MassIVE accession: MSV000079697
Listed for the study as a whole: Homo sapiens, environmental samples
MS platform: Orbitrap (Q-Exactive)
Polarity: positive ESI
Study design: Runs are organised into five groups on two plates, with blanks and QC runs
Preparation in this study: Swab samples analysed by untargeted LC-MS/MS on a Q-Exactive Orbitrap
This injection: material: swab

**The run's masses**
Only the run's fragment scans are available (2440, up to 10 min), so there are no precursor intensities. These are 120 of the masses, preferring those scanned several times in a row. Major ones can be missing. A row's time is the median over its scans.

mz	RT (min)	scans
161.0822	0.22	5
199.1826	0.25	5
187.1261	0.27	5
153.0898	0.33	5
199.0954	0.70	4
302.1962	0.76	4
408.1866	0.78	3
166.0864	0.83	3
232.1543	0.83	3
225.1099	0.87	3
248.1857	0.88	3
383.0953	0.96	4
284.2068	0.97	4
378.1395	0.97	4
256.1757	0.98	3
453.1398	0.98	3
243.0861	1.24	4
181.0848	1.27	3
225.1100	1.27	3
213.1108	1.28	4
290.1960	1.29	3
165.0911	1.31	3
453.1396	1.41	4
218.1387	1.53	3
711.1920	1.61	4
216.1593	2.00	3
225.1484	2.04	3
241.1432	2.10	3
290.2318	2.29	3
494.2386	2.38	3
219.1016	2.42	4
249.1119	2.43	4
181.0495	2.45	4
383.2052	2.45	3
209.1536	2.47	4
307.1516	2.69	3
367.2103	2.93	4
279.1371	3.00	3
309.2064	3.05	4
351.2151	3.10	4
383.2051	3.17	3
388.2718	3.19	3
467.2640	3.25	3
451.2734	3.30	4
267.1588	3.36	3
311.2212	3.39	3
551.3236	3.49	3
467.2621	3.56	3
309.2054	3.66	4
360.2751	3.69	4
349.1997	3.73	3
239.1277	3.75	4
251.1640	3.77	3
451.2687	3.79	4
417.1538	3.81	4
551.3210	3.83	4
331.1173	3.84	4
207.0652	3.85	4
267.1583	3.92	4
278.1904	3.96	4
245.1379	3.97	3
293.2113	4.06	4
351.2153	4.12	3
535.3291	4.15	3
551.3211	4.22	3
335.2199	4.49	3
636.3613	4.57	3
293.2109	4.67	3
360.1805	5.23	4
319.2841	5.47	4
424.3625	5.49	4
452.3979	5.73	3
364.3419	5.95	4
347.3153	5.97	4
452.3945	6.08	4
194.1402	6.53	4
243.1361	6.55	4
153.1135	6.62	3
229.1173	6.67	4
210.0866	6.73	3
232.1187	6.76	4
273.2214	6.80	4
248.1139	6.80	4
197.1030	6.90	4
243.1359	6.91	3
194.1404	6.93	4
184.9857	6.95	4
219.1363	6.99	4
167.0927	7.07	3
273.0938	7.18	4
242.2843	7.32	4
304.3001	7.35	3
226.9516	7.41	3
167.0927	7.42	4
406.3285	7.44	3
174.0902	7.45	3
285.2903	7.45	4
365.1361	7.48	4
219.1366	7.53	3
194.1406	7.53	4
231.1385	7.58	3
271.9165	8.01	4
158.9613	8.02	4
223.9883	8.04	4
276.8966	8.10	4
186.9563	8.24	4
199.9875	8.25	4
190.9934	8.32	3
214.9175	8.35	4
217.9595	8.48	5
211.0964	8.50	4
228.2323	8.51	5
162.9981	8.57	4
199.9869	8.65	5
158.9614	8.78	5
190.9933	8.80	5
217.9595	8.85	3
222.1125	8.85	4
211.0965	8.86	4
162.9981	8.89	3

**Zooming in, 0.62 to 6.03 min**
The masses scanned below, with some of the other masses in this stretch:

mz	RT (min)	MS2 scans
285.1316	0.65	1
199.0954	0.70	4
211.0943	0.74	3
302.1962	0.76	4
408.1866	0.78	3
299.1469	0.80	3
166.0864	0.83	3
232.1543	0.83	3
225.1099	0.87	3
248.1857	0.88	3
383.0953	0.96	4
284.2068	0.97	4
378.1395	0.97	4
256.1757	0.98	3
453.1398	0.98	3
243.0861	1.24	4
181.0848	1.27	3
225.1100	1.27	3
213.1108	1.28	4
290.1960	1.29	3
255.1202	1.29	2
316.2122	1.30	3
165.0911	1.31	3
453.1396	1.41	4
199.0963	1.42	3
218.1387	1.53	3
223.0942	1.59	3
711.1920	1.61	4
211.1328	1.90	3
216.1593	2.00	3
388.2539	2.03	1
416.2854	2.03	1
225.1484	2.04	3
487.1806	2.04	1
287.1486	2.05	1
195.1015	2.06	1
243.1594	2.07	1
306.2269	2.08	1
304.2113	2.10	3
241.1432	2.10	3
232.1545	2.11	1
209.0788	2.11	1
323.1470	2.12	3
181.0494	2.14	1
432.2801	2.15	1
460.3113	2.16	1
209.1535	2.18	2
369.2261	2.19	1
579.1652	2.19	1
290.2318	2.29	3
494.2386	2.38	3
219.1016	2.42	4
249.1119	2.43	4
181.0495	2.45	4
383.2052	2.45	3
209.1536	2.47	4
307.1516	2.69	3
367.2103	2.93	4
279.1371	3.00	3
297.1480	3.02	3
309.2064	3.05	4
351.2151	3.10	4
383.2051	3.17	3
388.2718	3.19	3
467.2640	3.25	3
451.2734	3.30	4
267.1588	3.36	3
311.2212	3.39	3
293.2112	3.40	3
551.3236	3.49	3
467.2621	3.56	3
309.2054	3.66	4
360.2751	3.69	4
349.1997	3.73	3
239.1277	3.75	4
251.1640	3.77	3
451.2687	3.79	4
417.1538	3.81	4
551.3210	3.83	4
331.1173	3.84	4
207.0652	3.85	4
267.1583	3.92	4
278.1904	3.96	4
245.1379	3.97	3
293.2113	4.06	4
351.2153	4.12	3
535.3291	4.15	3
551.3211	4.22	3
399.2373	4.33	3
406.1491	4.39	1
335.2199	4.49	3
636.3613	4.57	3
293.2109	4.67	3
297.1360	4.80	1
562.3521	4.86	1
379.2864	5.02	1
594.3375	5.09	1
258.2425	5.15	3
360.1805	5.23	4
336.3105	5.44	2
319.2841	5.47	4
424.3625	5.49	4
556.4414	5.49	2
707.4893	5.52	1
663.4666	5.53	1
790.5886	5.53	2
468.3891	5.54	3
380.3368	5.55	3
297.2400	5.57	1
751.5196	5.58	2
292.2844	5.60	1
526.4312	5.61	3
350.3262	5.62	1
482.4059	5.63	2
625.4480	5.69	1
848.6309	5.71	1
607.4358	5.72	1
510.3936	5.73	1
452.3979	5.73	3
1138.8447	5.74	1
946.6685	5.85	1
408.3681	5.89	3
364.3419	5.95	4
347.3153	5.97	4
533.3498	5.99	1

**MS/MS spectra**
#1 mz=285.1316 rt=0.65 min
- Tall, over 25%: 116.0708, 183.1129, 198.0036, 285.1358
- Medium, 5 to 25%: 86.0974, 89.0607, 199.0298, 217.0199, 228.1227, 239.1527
Small ions: 116.0708 C5H10NO2+.

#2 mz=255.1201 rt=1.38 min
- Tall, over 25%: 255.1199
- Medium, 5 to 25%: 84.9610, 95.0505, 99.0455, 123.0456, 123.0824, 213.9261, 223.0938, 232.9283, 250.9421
Tentative composition C11H20NaO5+. The call may need more than this one scan.

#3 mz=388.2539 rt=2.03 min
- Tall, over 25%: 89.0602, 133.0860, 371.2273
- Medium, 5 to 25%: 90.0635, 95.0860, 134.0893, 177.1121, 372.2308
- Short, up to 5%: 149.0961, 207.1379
[M+NH4]+ of C16H34O9, probably Octaethylene glycol, OCCOCCOCCOCCOCCOCCOCCOCCO. Class: Organooxygen compounds.
Peak formulas, by exact mass:
- 89.0602 = C4H9O2+ (piece *CCOCCO)
- 95.0860 = C7H11+
- 133.0860 = C6H13O3+ (piece *CCOCCOCCO)
- 177.1121 = C8H17O4+ (piece *CCOCCOCCOCCO)
- 207.1379 = C13H19O2+
- 371.2273 = C16H35O9+ (loss of NH3)
Ranked candidates for C16H34O9 [M+NH4]+:
- Octaethylene glycol, OCCOCCOCCOCCOCCOCCOCCOCCO (89%)
- other (11%)

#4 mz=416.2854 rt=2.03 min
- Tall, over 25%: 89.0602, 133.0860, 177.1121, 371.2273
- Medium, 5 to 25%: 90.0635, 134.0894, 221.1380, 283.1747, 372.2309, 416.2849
Ion C18H42NO9+, likely [M+NH4]+ of C18H38O9; structure open. Class: Organooxygen compounds.
Peak formulas, by exact mass:
- 89.0602 = C4H9O2+
- 133.0860 = C6H13O3+
- 177.1121 = C8H17O4+
- 221.1380 = C10H21O5+
- 283.1747 = C12H27O7+
- 371.2273 = C16H35O9+ (loss of C2H7N)
- 416.2849 = precursor
Ranked candidates for C18H38O9 [M+NH4]+:
- 3,6,9,12,15,18,21,24-octaoxahexacosan-1-ol, CCOCCOCCOCCOCCOCCOCCOCCOCCO (41%)
- other (59%)

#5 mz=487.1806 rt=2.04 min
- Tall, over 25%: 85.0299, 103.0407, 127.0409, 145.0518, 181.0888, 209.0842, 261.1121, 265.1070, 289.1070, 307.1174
Neutral losses: C6H12O6 to 307.1174.

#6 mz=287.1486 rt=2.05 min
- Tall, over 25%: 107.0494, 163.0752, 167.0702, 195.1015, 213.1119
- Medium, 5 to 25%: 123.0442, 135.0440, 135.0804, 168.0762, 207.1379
Ion C14H23O6+, likely [M+H]+ of C14H22O6; structure open.
Peak formulas, by exact mass:
- 107.0494 = C7H7O+
- 123.0442 = C7H7O2+
- 135.0440 = C8H7O2+
- 135.0804 = C9H11O+
- 167.0702 = C9H11O3+
- 195.1015 = C11H15O3+ (loss of C3H8O3)
- 207.1379 = C13H19O2+ (loss of CH4O4)
- 213.1119 = C11H17O4+ (loss of C3H6O2)
Ranked candidates for C14H22O6 [M+H]+:
- COc1cc(CCCO)cc(OC)c1OC(CO)CO (14%)
- other (86%)

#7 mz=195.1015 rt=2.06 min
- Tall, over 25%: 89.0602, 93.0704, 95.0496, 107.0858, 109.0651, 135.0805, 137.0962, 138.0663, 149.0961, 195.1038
Ion C11H15O3+, likely [M+H]+ of C11H14O3; structure open.
Peak formulas, by exact mass:
- 93.0704 = C7H9+
- 95.0496 = C6H7O+
- 107.0858 = C8H11+ (loss of C3H4O3)
- 109.0651 = C7H9O+ (loss of C4H6O2)
- 135.0805 = C9H11O+ (loss of C2H4O2)
- 137.0962 = C9H13O+ (loss of C2H2O2)
- 149.0961 = C10H13O+ (loss of CH2O2)
- 195.1038 = precursor

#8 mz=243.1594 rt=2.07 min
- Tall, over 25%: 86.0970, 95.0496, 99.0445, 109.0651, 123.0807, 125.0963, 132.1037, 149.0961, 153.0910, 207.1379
Neutral losses: 2 H2O to 207.1379. Small ions: 125.0963 C8H13O+, 109.0651 C7H9O+, 99.0445 C5H7O2+, 95.0496 C6H7O+, 86.0970 C5H12N+. Commonly read as 86.0970 (leucine or isoleucine immonium), though other structures fit.

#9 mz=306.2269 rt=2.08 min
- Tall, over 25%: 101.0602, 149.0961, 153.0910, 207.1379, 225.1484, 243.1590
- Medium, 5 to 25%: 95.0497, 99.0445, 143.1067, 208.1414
Ion C15H32NO5+, likely [M+NH4]+ of C15H28O5; structure open. A better scan would help confirm this.
Peak formulas, by exact mass:
- 95.0497 = C6H7O+
- 99.0445 = C5H7O2+
- 101.0602 = C5H9O2+
- 143.1067 = C8H15O2+
- 149.0961 = C10H13O+
- 153.0910 = C9H13O2+
- 207.1379 = C13H19O2+
- 225.1484 = C13H21O3+
- 243.1590 = C13H23O4+

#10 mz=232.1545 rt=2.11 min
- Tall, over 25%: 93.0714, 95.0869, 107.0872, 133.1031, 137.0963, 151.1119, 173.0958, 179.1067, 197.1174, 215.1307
Composition C11H22NO4+; not identified further. A better scan would help confirm this.

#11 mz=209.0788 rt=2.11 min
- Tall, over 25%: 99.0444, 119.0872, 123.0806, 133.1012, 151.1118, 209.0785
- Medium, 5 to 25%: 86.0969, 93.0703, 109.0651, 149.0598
Small ions: 109.0651 C7H9O+, 99.0444 C5H7O2+, 93.0703 C7H9+.

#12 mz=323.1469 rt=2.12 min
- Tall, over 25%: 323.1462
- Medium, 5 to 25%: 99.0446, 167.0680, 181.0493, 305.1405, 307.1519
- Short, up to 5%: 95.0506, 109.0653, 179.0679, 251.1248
Small ions: 109.0653 C7H9O+, 99.0446 C5H7O2+.

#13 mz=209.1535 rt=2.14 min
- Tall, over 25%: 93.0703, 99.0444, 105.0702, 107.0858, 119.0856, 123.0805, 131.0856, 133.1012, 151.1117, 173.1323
Neutral losses: 2 H2O to 173.1323. Small ions: 133.1012 C10H13+, 119.0856 C9H11+, 107.0858 C8H11+, 105.0702 C8H9+, 99.0444 C5H7O2+, 93.0703 C7H9+.

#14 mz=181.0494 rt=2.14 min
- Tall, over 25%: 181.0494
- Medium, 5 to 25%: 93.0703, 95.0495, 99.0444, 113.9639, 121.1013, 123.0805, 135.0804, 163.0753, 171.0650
Composition C9H9O4+; not identified further.

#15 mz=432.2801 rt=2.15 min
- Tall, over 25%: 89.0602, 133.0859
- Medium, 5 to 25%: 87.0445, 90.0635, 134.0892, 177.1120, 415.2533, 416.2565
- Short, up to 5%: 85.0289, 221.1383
[M+NH4]+ of C18H38O10, probably Nonaethylene glycol, OCCOCCOCCOCCOCCOCCOCCOCCOCCO. Class: Organooxygen compounds.
Peak formulas, by exact mass:
- 87.0445 = C4H7O2+
- 89.0602 = C4H9O2+ (piece *CCOCCO)
- 133.0859 = C6H13O3+ (piece *CCOCCOCCO)
- 177.1120 = C8H17O4+ (piece *CCOCCOCCOCCO)
- 415.2533 = C18H39O10+ (loss of NH3)
Ranked candidates for C18H38O10 [M+NH4]+:
- Nonaethylene glycol, OCCOCCOCCOCCOCCOCCOCCOCCOCCO (87%)
- other (13%)

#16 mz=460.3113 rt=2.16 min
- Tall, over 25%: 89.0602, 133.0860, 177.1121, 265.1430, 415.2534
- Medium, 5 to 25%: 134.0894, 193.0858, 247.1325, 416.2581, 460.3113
[M+NH4]+ of C20H42O10; best candidate, uncertain: PEG-10EO, CCOCCOCCOCCOCCOCCOCCOCCOCCOCCO. Class: Organooxygen compounds.
Peak formulas, by exact mass:
- 89.0602 = C4H9O2+
- 133.0860 = C6H13O3+
- 177.1121 = C8H17O4+
- 193.0858 = C11H13O3+
- 247.1325 = C15H19O3+
- 415.2534 = C18H39O10+ (loss of C2H7N)
- 460.3113 = precursor
Ranked candidates for C20H42O10 [M+NH4]+:
- PEG-10EO, CCOCCOCCOCCOCCOCCOCCOCCOCCOCCO (52%)
- other (48%)

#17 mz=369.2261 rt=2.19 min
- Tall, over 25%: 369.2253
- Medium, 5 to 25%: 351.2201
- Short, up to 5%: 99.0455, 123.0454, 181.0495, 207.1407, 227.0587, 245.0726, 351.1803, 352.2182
Tentative composition C18H34NaO6+. A better scan would help confirm this.

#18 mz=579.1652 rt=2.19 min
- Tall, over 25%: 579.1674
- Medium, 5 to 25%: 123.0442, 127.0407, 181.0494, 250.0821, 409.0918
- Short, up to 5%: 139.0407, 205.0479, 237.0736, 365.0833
Tentative composition C25H32NaO14+. Another ion of the same compound would help confirm this.
Peak formulas, by exact mass:
- 123.0442 = C7H7O2+
- 181.0494 = C9H9O4+
- 205.0479 = C9H10NaO4+
- 237.0736 = C10H14NaO5+
- 250.0821 = C11H15NaO5+•
- 365.0833 = C15H18NaO9+
- 409.0918 = C22H17O8+
- 579.1674 = precursor

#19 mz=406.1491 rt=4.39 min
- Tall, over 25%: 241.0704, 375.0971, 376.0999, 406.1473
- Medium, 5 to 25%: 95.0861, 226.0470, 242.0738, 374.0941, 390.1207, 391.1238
Small ions: 95.0861 C7H11+.

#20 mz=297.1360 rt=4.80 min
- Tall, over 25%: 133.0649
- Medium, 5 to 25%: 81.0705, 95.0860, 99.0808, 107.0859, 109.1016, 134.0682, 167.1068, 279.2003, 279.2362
Tentative formulas, best first: C15H22ClN2O2+, score 0.12. Small ions: 109.1016 C8H13+, 107.0859 C8H11+, 99.0808 C6H11O+, 95.0860 C7H11+, 81.0705 C6H9+.

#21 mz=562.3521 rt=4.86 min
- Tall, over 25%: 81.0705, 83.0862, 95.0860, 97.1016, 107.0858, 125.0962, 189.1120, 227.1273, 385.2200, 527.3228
Small ions: 125.0962 C8H13O+, 107.0858 C8H11+, 97.1016 C7H13+, 95.0860 C7H11+, 83.0862 C6H11+, 81.0705 C6H9+.

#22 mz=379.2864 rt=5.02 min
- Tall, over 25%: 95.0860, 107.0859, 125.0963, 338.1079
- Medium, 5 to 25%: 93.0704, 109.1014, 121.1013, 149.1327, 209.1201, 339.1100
Small ions: 149.1327 C11H17+, 125.0963 C8H13O+, 121.1013 C9H13+, 109.1014 C8H13+, 107.0859 C8H11+, 95.0860 C7H11+, 93.0704 C7H9+.

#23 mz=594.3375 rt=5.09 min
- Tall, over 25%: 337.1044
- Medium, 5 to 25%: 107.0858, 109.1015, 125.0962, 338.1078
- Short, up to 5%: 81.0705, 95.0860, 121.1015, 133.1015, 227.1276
Small ions: 125.0962 C8H13O+, 109.1015 C8H13+, 107.0858 C8H11+.

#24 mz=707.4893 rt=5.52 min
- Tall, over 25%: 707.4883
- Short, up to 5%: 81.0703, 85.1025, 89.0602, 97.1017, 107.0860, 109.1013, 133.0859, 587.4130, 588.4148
Tentative composition C35H72NaO12+. Another ion of the same compound would help confirm this.
Peak formulas, by exact mass:
- 81.0703 = C6H9+
- 89.0602 = C4H9O2+
- 97.1017 = C7H13+
- 107.0860 = C8H11+
- 109.1013 = C8H13+
- 133.0859 = C6H13O3+
- 707.4883 = precursor

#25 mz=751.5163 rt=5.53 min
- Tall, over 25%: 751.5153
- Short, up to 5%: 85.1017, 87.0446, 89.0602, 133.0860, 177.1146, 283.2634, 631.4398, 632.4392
Ion C37H76NaO13+, likely [M+Na]+ of C37H76O13; structure open. Another ion of the same compound would help confirm this.
Peak formulas, by exact mass:
- 85.1017 = C6H13+
- 87.0446 = C4H7O2+
- 89.0602 = C4H9O2+
- 133.0860 = C6H13O3+
- 283.2634 = C18H35O2+
- 751.5153 = precursor

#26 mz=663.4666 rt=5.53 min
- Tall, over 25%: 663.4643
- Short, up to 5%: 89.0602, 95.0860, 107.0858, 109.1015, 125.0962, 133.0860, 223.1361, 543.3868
Tentatively C13-Alcohol-10-ethoxylate, CCCCCCCCCCCCCOCCOCCOCCOCCOCCOCCOCCOCCOCCOCCO or a related isomer (C33H68O11, [M+Na]+). Class: Organooxygen compounds. Another ion of the same compound would help confirm this.
Peak formulas, by exact mass:
- 89.0602 = C4H9O2+
- 95.0860 = C7H11+
- 107.0858 = C8H11+
- 109.1015 = C8H13+
- 125.0962 = C8H13O+
- 133.0860 = C6H13O3+
- 543.3868 = C28H56NaO8+
- 663.4643 = precursor

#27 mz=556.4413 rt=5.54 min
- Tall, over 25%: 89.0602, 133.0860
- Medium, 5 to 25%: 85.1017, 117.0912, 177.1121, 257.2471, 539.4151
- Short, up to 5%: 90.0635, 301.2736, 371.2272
Tentatively Octaethylene glycol monododecyl ether, CCCCCCCCCCCCOCCOCCOCCOCCOCCOCCOCCOCCO or a related isomer (C28H58O9, [M+NH4]+). Class: Organooxygen compounds.
Peak formulas, by exact mass:
- 85.1017 = C6H13+
- 89.0602 = C4H9O2+
- 117.0912 = C6H13O2+
- 133.0860 = C6H13O3+
- 177.1121 = C8H17O4+
- 257.2471 = C16H33O2+
- 301.2736 = C18H37O3+
- 371.2272 = C16H35O9+
- 539.4151 = C28H59O9+ (loss of NH3)

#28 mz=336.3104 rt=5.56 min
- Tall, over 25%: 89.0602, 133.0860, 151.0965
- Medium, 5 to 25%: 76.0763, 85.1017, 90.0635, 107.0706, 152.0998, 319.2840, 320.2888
[M+NH4]+ of C18H38O4; probably Triethylene Glycol Monododecyl Ether, CCCCCCCCCCCCOCCOCCOCCO or a near isomer. Class: Organooxygen compounds.
Peak formulas, by exact mass:
- 85.1017 = C6H13+
- 107.0706 = C4H11O3+
- 151.0965 = C6H15O4+
- 319.2840 = C18H39O4+ (loss of NH3)

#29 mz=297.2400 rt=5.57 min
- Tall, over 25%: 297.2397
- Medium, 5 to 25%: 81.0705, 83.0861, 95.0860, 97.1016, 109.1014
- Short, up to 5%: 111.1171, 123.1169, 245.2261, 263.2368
Tentative composition C16H34NaO3+. Another ion of the same compound would help confirm this.
Peak formulas, by exact mass:
- 81.0705 = C6H9+
- 83.0861 = C6H11+
- 95.0860 = C7H11+
- 97.1016 = C7H13+
- 109.1014 = C8H13+
- 111.1171 = C8H15+
- 123.1169 = C9H15+
- 297.2397 = precursor

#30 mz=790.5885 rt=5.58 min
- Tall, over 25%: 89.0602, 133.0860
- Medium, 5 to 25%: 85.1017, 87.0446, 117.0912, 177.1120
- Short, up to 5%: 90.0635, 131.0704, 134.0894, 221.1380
Ion C39H84NO14+, likely [M+NH4]+ of C39H80O14; structure open.
Peak formulas, by exact mass:
- 85.1017 = C6H13+
- 87.0446 = C4H7O2+
- 89.0602 = C4H9O2+
- 117.0912 = C6H13O2+
- 133.0860 = C6H13O3+
- 177.1120 = C8H17O4+
Ranked candidates for C39H80O14 [M+NH4]+:
- CCCCCCCCCCCCCOCCOCCOCCOCCOCCOCCOCCOCCOCCOCCOCCOCCOCCO (45%)
- CC(C)CCCCCCCCCCOCCOCCOCCOCCOCCOCCOCCOCCOCCOCCOCCOCCOCCO (5%)
- other (50%)

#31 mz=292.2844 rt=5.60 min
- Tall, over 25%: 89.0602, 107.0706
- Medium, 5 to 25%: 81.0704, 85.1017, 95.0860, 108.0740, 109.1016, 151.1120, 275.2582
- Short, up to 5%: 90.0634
Tentatively 2-(2-dodecoxyethoxy)ethanol, CCCCCCCCCCCCOCCOCCO or a related isomer (C16H34O3, [M+NH4]+). Class: Organooxygen compounds.
Peak formulas, by exact mass:
- 81.0704 = C6H9+
- 85.1017 = C6H13+
- 95.0860 = C7H11+
- 107.0706 = C4H11O3+
- 109.1016 = C8H13+
- 275.2582 = C16H35O3+ (loss of NH3)

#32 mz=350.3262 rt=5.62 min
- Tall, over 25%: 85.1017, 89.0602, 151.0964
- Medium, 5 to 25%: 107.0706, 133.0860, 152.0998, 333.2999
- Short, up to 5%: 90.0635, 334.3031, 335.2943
Tentatively 2-[2-(2-tridecoxyethoxy)ethoxy]ethanol, CCCCCCCCCCCCCOCCOCCOCCO or a related isomer (C19H40O4, [M+NH4]+). Class: Organooxygen compounds.
Peak formulas, by exact mass:
- 85.1017 = C6H13+
- 107.0706 = C4H11O3+
- 151.0964 = C6H15O4+
- 333.2999 = C19H41O4+ (loss of NH3)

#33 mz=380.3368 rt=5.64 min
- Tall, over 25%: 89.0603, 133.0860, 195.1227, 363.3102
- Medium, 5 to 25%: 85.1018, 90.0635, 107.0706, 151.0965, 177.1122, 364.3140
[M+NH4]+ of C20H42O5; probably 3,6,9,12-Tetraoxatetracosan-1-ol, CCCCCCCCCCCCOCCOCCOCCOCCO or a near isomer. Class: Organooxygen compounds.
Peak formulas, by exact mass:
- 85.1018 = C6H13+
- 107.0706 = C4H11O3+
- 151.0965 = C6H15O4+
- 195.1227 = C8H19O5+
- 363.3102 = C20H43O5+ (loss of NH3)

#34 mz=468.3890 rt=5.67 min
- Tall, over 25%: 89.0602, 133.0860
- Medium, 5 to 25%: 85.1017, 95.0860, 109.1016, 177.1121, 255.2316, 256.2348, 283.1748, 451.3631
Ion C24H54NO7+, likely [M+NH4]+ of C24H50O7; structure open. Class: Organooxygen compounds. A better scan would help confirm this.
Peak formulas, by exact mass:
- 85.1017 = C6H13+
- 95.0860 = C7H11+
- 109.1016 = C8H13+
- 255.2316 = C16H31O2+
- 283.1748 = C12H27O7+
- 451.3631 = C24H51O7+ (loss of NH3)
Ranked candidates for C24H50O7 [M+NH4]+:
- CCCCCCCCCCOCC(C)OCC(C)OCCOCCOCCOCCO (in silico) (13%)
- other (87%)

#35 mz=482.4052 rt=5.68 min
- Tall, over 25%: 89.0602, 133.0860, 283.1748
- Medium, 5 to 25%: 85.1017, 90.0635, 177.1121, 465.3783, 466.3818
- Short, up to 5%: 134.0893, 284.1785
Ion C25H56NO7+, likely [M+NH4]+ of C25H52O7; structure open. Class: Organooxygen compounds.
Peak formulas, by exact mass:
- 85.1017 = C6H13+
- 283.1748 = C12H27O7+
- 465.3783 = C25H53O7+ (loss of NH3)
Ranked candidates for C25H52O7 [M+NH4]+:
- CCCCCCCCCCCCCOCCOCCOCCOCCOCCOCCO (27%)
- CCCCCCCCCCCC(C)OCCOCCOCCOCCOCCOCCO (in silico) (8%)
- other (65%)

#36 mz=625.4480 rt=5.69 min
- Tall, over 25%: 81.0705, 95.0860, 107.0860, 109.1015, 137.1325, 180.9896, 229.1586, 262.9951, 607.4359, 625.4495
Tentative composition C39H61O6+. A better scan would help confirm this.
Peak formulas, by exact mass:
- 81.0705 = C6H9+
- 95.0860 = C7H11+
- 107.0860 = C8H11+
- 109.1015 = C8H13+
- 137.1325 = C10H17+
- 229.1586 = C16H21O+
- 607.4359 = C39H59O5+ (loss of H2O)
- 625.4495 = precursor

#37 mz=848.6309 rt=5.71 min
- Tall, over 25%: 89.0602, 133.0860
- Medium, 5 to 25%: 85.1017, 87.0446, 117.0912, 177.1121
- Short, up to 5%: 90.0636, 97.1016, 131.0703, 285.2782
Ion C42H90NO15+, likely [M+NH4]+ of C42H86O15; structure open. Class: Organooxygen compounds.
Peak formulas, by exact mass:
- 85.1017 = C6H13+
- 87.0446 = C4H7O2+
- 89.0602 = C4H9O2+
- 97.1016 = C7H13+
- 117.0912 = C6H13O2+
- 131.0703 = C6H11O3+
- 133.0860 = C6H13O3+
- 177.1121 = C8H17O4+
- 285.2782 = C18H37O2+
Ranked candidates for C42H86O15 [M+NH4]+:
- CCCCCCCCCCCCCCOCCOCCOCCOCCOCCOCCOCCOCCOCCOCCOCCOCCOCCOCCO (47%)
- other (53%)

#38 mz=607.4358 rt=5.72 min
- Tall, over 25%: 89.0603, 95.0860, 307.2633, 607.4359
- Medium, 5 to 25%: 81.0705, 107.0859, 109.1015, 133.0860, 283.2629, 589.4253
Tentative composition C39H59O5+. Another ion of the same compound would help confirm this.
Peak formulas, by exact mass:
- 81.0705 = C6H9+
- 95.0860 = C7H11+
- 107.0859 = C8H11+
- 109.1015 = C8H13+
- 283.2629 = C18H35O2+
- 307.2633 = C20H35O2+
- 589.4253 = C39H57O4+ (loss of H2O)
- 607.4359 = precursor

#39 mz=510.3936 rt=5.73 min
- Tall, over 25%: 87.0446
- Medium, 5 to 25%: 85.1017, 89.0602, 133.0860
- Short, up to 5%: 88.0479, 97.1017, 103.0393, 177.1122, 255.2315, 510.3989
Tentative formulas, best first: C26H57NO6P+, score 0.08. Small ions: 133.0860 C6H13O3+, 89.0602 C4H9O2+, 87.0446 C4H7O2+, 85.1017 C6H13+. Commonly read as 89.0602 (polyethylene glycol unit), though other structures fit.

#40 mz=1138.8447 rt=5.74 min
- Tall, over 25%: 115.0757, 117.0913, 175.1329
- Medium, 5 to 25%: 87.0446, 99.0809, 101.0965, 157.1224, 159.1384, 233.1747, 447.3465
[M+NH4]+ of C57H116O20; best candidate, uncertain: CC(O)COC(C)COC(C)COC(C)COC(C)COC(C)COC(C)COC(C)COC(C)COC(C)COC(C)COC(C)COC(C)COC(C)COC(C)COC(C)COC(C)COC(C)COC(C)CO.
Peak formulas, by exact mass:
- 87.0446 = C4H7O2+
- 99.0809 = C6H11O+
- 101.0965 = C6H13O+
- 115.0757 = C6H11O2+
- 117.0913 = C6H13O2+
- 157.1224 = C9H17O2+
- 159.1384 = C9H19O2+
- 175.1329 = C9H19O3+
- 233.1747 = C12H25O4+
- 447.3465 = C28H47O4+
Ranked candidates for C57H116O20 [M+NH4]+:
- CC(O)COC(C)COC(C)COC(C)COC(C)COC(C)COC(C)COC(C)COC(C)COC(C)COC(C)COC(C)COC(C)COC(C)COC(C)COC(C)COC(C)COC(C)COC(C)CO (62%)
- other (38%)

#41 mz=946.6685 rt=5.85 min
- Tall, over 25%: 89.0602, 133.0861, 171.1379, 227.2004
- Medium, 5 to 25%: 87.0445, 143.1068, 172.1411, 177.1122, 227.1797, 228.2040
Small ions: 143.1068 C8H15O2+, 133.0861 C6H13O3+, 89.0602 C4H9O2+, 87.0445 C4H7O2+. Commonly read as 133.0861 (polyethylene glycol unit), 89.0602 (polyethylene glycol unit), though other structures fit.

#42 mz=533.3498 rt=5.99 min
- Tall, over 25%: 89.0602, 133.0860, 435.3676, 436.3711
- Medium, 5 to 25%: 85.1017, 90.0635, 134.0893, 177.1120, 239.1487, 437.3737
Small ions: 133.0860 C6H13O3+, 89.0602 C4H9O2+, 85.1017 C6H13+. Commonly read as 133.0860 (polyethylene glycol unit), 89.0602 (polyethylene glycol unit), though other structures fit.

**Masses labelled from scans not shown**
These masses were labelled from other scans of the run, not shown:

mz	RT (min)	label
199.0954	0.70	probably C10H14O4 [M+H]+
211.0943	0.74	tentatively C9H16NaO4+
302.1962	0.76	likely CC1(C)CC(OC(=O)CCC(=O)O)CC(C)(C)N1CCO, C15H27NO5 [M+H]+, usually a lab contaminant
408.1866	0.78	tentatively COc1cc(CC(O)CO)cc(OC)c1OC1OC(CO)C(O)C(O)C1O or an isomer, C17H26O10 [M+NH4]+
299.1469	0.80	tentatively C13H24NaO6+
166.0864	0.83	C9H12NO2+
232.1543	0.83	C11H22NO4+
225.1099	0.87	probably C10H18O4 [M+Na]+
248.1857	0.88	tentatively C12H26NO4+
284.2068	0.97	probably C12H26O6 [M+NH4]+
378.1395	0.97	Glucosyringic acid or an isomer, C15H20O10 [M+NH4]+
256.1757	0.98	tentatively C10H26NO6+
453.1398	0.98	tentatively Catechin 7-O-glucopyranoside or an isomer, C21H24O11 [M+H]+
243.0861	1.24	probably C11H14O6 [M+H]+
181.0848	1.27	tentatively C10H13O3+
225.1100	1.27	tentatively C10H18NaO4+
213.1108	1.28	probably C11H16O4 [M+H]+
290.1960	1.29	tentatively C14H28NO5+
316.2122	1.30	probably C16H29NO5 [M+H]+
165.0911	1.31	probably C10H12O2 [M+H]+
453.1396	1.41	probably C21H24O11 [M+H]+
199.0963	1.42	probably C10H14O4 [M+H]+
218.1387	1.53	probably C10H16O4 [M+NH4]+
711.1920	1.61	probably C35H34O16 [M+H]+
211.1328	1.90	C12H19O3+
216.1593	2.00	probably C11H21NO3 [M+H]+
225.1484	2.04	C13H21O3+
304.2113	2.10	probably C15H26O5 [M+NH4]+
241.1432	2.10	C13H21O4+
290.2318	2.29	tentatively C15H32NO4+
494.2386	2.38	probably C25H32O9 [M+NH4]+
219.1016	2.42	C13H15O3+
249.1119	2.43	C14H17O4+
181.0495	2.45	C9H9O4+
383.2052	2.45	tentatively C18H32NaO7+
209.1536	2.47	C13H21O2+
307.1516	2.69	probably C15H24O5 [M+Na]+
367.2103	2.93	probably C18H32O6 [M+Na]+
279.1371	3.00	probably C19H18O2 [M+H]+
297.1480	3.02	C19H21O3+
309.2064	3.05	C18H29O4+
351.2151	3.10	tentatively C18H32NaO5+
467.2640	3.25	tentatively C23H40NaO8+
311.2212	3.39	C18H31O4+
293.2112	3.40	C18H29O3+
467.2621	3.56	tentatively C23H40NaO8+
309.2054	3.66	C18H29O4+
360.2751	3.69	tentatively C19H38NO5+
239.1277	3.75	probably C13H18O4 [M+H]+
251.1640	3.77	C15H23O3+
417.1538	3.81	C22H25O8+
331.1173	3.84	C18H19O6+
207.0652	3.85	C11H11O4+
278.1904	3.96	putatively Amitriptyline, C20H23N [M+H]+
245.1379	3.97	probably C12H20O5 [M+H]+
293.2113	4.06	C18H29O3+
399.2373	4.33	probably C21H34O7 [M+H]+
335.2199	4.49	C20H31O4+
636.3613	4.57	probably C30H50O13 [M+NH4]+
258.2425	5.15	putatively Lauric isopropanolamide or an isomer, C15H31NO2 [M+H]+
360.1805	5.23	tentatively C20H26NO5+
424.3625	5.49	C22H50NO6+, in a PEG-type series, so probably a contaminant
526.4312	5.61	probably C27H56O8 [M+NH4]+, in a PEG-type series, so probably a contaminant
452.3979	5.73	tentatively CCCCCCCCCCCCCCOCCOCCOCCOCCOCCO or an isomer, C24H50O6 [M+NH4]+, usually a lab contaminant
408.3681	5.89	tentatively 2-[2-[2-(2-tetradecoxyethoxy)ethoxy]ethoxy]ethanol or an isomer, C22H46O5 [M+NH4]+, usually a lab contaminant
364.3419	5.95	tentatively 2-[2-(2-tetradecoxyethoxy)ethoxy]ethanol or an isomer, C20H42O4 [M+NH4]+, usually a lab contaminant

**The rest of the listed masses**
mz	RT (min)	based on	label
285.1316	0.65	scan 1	unlabelled
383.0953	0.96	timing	probably [M+Na]+ of the molecule that gives 378.1395 (Glucosyringic acid or an isomer)
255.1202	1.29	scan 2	tentatively C11H20NaO5+
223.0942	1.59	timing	probably [M+Na]+ of the molecule that gives 218.1387 (C10H16O4)
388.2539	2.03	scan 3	likely Octaethylene glycol, C16H34O9 [M+NH4]+, usually a lab contaminant
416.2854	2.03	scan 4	probably C18H38O9 [M+NH4]+, in a PEG-type series, so probably a contaminant
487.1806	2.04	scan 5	unlabelled
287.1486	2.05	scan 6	probably C14H22O6 [M+H]+
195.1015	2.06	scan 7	probably C11H14O3 [M+H]+
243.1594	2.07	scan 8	unlabelled
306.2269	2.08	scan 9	probably C15H28O5 [M+NH4]+
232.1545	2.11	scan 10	probably C11H22NO4+
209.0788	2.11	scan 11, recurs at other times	unlabelled (perhaps background, or a peak's tail)
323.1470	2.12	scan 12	unlabelled
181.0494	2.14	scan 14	probably C9H9O4+
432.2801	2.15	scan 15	likely Nonaethylene glycol, C18H38O10 [M+NH4]+, usually a lab contaminant
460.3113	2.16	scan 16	tentatively PEG-10EO, C20H42O10 [M+NH4]+, usually a lab contaminant
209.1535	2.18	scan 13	unlabelled
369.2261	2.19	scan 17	tentatively C18H34NaO6+
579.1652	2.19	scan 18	tentatively C25H32NaO14+
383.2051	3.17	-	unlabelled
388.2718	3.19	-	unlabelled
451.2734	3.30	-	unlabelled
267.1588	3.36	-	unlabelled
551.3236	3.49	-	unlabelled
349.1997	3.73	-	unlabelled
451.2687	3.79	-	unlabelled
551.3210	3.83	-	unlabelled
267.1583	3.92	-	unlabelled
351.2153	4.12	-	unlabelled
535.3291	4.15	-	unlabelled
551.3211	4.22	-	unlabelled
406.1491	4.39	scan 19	unlabelled
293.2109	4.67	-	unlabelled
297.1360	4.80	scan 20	unlabelled
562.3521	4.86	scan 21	unlabelled
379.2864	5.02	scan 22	unlabelled
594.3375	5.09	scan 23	unlabelled
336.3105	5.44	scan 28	likely Triethylene Glycol Monododecyl Ether or an isomer, C18H38O4 [M+NH4]+, usually a lab contaminant
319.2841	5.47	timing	probably [M+H]+ of the molecule that gives 336.3105 (likely Triethylene Glycol Monododecyl Ether or an isomer), usually a lab contaminant
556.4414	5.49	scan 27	tentatively Octaethylene glycol monododecyl ether or an isomer, C28H58O9 [M+NH4]+, usually a lab contaminant
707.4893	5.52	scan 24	tentatively C35H72NaO12+
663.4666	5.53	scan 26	tentatively C13-Alcohol-10-ethoxylate or an isomer, C33H68O11 [M+Na]+, usually a lab contaminant
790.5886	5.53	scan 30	probably C39H80O14 [M+NH4]+
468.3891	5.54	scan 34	probably C24H50O7 [M+NH4]+, in a PEG-type series, so probably a contaminant
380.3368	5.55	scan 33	likely 3,6,9,12-Tetraoxatetracosan-1-ol or an isomer, C20H42O5 [M+NH4]+, usually a lab contaminant
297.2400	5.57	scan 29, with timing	probably [M+Na]+ of the molecule that gives 292.2844 (tentatively 2-(2-dodecoxyethoxy)ethanol or an isomer), usually a lab contaminant
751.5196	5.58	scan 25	probably C37H76O13 [M+Na]+
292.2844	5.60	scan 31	tentatively 2-(2-dodecoxyethoxy)ethanol or an isomer, C16H34O3 [M+NH4]+, usually a lab contaminant
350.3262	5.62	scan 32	tentatively 2-[2-(2-tridecoxyethoxy)ethoxy]ethanol or an isomer, C19H40O4 [M+NH4]+, usually a lab contaminant
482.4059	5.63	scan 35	probably C25H52O7 [M+NH4]+, in a PEG-type series, so probably a contaminant
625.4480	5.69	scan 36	tentatively C39H61O6+
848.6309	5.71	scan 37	probably C42H86O15 [M+NH4]+, in a PEG-type series, so probably a contaminant
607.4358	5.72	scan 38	tentatively C39H59O5+
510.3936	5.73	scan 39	unlabelled
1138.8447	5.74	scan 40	tentatively CC(O)COC(C)COC(C)COC(C)COC(C)COC(C)COC(C)COC(C)COC(C)COC(C)COC(C)COC(C)COC(C)COC(C)COC(C)COC(C)COC(C)COC(C)COC(C)CO, C57H116O20 [M+NH4]+, usually a lab contaminant
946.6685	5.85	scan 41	unlabelled
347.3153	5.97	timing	probably [M+H]+ of the molecule that gives 364.3419 (tentatively 2-[2-(2-tetradecoxyethoxy)ethoxy]ethanol or an isomer), usually a lab contaminant
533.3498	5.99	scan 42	unlabelled

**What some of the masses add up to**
- At 0.97 min, 2 masses probably come from one molecule, Glucosyringic acid or an isomer (C15H20O10): 378.1395 [M+NH4]+ and 383.0953 [M+Na]+.
- At 1.53 min, 2 masses probably come from one molecule, C10H16O4: 218.1387 [M+NH4]+ and 223.0942 [M+Na]+.
- At 5.44 min, 2 masses probably come from one molecule, likely Triethylene Glycol Monododecyl Ether or an isomer (C18H38O4), usually a lab contaminant: 336.3105 [M+NH4]+ and 319.2841 [M+H]+.
- At 5.60 min, 2 masses probably come from one molecule, tentatively 2-(2-dodecoxyethoxy)ethanol or an isomer (C16H34O3), usually a lab contaminant: 292.2844 [M+NH4]+ and 297.2400 [M+Na]+.
- At 5.95 min, 2 masses probably come from one molecule, tentatively 2-[2-(2-tetradecoxyethoxy)ethoxy]ethanol or an isomer (C20H42O4), usually a lab contaminant: 364.3419 [M+NH4]+ and 347.3153 [M+H]+.